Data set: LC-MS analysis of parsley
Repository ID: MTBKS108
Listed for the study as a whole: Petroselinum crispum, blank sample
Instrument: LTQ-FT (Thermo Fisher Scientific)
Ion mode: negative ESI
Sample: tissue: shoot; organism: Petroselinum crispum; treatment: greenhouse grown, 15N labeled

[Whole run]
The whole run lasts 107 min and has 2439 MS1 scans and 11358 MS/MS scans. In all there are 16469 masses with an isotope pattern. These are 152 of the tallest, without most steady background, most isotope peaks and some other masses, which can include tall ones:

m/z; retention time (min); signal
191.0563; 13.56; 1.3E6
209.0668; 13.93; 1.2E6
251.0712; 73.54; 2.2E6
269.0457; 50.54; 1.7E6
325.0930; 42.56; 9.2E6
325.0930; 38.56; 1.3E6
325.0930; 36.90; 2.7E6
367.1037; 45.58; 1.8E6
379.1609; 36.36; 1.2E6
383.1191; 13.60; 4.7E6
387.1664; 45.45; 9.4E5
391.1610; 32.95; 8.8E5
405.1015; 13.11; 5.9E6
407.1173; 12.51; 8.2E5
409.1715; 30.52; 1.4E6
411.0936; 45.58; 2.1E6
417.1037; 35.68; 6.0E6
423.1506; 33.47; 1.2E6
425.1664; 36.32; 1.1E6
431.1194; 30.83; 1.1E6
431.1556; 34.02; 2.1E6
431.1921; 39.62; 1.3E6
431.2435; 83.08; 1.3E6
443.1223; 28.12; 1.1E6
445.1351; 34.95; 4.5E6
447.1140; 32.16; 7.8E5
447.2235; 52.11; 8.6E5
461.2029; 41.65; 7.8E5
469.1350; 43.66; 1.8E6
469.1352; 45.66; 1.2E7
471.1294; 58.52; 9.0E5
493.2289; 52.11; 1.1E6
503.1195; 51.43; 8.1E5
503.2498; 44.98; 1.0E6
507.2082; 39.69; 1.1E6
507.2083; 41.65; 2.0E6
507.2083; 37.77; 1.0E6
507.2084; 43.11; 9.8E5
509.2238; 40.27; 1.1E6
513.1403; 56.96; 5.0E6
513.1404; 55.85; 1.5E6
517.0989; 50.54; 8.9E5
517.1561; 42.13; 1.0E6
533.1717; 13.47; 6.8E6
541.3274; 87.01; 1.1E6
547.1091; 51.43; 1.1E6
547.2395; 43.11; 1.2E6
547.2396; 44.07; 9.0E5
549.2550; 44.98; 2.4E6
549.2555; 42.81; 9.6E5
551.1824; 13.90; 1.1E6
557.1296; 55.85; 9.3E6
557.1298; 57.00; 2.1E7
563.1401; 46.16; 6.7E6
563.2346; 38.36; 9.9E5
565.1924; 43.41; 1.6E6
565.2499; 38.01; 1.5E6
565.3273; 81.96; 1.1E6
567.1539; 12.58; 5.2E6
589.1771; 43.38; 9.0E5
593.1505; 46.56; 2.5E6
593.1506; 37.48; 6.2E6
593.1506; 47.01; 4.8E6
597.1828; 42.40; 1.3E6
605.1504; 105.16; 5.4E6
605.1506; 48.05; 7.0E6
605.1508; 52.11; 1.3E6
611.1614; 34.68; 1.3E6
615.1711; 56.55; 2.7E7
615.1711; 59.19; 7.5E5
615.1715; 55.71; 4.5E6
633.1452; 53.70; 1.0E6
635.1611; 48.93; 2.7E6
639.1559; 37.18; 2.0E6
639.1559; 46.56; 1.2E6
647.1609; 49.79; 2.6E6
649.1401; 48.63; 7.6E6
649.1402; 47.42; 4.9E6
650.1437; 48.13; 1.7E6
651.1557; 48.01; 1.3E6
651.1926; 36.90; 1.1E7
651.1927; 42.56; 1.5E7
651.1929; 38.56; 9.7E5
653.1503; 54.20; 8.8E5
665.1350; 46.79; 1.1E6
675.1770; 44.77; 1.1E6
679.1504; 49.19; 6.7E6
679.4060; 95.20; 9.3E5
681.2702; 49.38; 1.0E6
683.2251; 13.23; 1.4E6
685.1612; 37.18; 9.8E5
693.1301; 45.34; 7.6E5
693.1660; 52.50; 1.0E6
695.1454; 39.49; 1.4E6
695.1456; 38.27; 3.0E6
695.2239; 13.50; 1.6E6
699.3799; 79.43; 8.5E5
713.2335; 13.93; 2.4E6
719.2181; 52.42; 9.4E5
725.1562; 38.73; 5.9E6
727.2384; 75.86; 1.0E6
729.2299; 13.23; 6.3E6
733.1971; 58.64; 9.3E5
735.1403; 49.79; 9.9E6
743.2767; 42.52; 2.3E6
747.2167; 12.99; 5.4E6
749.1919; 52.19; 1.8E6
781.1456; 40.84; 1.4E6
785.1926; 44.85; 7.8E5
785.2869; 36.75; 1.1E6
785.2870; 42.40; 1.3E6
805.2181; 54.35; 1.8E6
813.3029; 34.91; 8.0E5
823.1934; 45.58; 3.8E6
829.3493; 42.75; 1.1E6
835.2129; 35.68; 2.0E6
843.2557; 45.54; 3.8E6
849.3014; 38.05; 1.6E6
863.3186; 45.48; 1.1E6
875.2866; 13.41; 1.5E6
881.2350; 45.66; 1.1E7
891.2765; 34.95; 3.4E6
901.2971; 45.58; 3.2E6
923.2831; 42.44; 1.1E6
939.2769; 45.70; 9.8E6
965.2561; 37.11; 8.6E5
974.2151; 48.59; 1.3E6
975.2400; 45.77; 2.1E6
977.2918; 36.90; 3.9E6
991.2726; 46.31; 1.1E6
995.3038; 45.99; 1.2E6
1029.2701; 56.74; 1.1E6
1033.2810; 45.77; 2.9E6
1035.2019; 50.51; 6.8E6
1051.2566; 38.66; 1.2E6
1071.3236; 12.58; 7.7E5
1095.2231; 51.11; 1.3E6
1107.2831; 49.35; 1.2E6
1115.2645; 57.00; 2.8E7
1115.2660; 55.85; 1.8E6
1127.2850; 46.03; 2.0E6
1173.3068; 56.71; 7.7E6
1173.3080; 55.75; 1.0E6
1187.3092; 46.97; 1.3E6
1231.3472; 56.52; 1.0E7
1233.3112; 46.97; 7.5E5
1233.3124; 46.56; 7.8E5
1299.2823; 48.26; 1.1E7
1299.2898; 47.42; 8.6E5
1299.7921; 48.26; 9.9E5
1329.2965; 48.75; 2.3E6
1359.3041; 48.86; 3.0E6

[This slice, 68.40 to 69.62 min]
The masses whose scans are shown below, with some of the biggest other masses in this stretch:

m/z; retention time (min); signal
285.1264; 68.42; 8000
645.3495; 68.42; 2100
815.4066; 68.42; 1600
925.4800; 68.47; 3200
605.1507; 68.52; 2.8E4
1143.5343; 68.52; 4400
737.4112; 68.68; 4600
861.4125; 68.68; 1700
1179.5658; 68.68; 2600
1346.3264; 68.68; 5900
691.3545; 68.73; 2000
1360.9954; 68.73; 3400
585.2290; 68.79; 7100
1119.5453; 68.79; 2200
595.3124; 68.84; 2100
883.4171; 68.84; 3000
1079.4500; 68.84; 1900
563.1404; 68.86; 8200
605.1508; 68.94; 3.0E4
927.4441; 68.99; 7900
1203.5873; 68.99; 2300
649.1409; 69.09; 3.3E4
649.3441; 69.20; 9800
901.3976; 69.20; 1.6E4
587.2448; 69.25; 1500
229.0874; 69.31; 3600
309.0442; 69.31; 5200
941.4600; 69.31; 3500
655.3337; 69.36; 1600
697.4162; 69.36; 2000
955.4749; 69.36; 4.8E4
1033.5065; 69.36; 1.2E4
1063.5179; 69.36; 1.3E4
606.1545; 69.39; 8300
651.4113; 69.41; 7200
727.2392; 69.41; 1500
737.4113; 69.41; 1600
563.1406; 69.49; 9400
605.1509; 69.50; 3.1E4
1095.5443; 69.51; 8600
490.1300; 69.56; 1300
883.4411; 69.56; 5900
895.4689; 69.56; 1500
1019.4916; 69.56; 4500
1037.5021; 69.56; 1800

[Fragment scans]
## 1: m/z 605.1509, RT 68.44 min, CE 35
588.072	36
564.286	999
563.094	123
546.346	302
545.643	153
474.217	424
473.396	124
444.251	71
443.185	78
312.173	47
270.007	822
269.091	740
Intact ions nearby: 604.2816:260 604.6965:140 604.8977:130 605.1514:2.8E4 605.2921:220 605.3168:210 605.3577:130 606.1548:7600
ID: Ion formula C28H29O15-; adduct and structure open. A better scan would help confirm this. Much of the strong signal is not assigned to this ion.

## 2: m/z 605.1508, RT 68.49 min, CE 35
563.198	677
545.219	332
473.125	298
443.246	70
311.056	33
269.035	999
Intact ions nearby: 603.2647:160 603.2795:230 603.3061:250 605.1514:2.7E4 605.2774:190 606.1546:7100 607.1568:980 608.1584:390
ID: Tentative composition C28H29O15-. A better scan would help confirm this. Much of the strong signal is not assigned to this ion.

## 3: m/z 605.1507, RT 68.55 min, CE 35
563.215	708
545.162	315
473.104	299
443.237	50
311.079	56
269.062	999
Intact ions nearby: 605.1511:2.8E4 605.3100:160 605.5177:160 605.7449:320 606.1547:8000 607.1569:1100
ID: Tentative composition C28H29O15-. A better scan would help confirm this.

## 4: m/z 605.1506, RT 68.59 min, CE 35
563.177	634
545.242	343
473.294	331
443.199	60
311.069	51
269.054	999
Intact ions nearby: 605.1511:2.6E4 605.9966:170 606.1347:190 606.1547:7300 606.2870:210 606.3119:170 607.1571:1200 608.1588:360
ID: Ion formula C28H29O15-; adduct and structure open. A better scan would help confirm this. Much of the strong signal is not assigned to this ion.

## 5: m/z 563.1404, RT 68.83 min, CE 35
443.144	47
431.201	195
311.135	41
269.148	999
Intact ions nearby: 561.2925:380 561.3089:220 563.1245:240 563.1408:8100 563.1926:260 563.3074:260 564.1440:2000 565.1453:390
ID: Ion formula C26H27O14-; adduct and structure open. A better scan would help confirm this. Much of the strong signal is not assigned to this ion.

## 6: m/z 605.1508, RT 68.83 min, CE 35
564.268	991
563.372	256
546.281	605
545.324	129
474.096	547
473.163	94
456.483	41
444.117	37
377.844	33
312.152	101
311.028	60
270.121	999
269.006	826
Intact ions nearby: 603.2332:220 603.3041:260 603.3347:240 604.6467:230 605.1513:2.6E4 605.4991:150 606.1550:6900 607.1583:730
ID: Tentative composition C28H29O15-. A better scan would help confirm this. Much of the strong signal is not assigned to this ion.

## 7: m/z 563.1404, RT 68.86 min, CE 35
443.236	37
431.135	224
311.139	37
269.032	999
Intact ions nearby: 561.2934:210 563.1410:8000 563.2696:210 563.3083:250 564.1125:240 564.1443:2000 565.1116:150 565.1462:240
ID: Ion formula C26H27O14-; adduct and structure open. A better scan would help confirm this.

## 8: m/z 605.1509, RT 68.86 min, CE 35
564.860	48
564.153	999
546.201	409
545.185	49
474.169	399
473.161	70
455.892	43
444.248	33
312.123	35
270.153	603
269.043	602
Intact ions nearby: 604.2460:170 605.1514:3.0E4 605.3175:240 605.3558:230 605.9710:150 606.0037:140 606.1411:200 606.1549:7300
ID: Tentative composition C28H29O15-. A better scan would help confirm this. Much of the strong signal is not assigned to this ion.

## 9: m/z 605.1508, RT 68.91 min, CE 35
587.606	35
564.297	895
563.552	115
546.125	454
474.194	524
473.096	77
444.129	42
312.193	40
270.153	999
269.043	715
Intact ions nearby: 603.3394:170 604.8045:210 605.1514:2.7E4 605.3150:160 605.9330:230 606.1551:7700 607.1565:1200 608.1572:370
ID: Tentative composition C28H29O15-. A better scan would help confirm this. Much of the strong signal is not assigned to this ion.

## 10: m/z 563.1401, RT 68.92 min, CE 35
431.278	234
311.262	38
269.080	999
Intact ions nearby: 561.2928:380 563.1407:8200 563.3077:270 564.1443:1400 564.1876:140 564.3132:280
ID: Ion formula C26H27O14-; adduct and structure open. A better scan would help confirm this.

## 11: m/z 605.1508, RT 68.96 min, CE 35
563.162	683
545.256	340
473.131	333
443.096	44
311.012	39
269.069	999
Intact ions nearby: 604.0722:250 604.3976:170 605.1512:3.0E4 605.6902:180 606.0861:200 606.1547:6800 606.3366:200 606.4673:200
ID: Tentative composition C28H29O15-. A better scan would help confirm this.

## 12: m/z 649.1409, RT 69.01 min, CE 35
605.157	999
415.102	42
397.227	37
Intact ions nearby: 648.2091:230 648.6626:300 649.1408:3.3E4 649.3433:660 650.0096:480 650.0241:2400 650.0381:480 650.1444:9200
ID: Ranked ion formulas (unconfirmed): C21H35N2O17P2-, score 0.17.

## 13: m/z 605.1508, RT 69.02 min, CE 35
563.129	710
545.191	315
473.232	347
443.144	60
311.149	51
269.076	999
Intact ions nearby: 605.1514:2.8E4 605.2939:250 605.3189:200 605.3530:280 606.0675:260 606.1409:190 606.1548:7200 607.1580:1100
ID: Tentative composition C28H29O15-. A better scan would help confirm this. Much of the strong signal is not assigned to this ion.

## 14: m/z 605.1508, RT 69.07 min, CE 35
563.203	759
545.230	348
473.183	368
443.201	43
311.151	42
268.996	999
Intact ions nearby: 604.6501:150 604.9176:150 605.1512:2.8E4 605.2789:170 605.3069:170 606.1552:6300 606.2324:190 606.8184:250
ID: Tentative composition C28H29O15-. A better scan would help confirm this.

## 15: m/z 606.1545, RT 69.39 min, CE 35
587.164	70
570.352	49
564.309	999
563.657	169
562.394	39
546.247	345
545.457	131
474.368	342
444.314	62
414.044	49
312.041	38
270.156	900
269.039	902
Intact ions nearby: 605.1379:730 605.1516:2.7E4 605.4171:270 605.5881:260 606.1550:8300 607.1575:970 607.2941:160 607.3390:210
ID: Tentative composition C28H29O15-. What was isolated is the M+1 isotope of that ion.

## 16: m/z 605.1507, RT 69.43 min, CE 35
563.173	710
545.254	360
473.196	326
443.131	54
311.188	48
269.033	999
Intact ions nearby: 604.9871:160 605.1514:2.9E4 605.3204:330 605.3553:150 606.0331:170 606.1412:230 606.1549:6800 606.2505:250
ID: Tentative composition C28H29O15-. A better scan would help confirm this. Much of the strong signal is not assigned to this ion.

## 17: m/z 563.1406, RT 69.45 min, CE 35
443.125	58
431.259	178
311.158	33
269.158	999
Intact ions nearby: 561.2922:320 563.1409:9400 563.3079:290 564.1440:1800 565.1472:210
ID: Ion formula C26H27O14-; adduct and structure open. A better scan would help confirm this.

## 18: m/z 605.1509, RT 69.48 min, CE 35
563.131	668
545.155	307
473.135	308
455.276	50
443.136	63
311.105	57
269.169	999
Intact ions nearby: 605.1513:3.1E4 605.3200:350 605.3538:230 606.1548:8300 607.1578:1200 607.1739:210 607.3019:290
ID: Tentative composition C28H29O15-. A better scan would help confirm this. Much of the strong signal is not assigned to this ion.

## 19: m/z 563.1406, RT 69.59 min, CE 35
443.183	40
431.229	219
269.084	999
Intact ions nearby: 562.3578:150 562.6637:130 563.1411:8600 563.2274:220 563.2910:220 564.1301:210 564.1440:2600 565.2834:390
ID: Ion formula C26H27O14-; adduct and structure open. A better scan would help confirm this.

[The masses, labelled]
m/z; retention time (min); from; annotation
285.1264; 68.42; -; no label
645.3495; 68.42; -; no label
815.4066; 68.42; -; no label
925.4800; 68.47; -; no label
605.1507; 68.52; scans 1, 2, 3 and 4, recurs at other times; probably C28H29O15- (the spectrum may be mixed) (perhaps background, or a peak's tail)
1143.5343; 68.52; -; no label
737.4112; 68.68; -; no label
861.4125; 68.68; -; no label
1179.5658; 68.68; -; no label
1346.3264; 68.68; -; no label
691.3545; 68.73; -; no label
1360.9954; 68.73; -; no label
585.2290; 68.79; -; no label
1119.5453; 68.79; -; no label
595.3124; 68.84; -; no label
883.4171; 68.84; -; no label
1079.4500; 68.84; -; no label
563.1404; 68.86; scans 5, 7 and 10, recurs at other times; probably C26H27O14- (the spectrum may be mixed) (perhaps background, or a peak's tail)
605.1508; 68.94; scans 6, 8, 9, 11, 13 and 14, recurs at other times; tentatively C28H29O15- (the spectrum may be mixed) (perhaps background, or a peak's tail)
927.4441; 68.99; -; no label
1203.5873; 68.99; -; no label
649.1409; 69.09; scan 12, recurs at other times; no label (perhaps background, or a peak's tail)
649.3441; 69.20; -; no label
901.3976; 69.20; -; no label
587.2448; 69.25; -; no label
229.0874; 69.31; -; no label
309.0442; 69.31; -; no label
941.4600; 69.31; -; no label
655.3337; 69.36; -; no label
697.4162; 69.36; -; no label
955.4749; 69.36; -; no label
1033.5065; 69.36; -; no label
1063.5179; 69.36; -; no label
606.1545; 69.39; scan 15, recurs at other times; perhaps an isotope peak of C28H29O15- (perhaps background, or a peak's tail)
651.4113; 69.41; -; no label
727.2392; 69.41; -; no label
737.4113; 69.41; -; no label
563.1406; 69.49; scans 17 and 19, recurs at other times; probably C26H27O14- (perhaps background, or a peak's tail)
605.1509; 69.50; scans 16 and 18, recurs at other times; tentatively C28H29O15- (the spectrum may be mixed) (perhaps background, or a peak's tail)
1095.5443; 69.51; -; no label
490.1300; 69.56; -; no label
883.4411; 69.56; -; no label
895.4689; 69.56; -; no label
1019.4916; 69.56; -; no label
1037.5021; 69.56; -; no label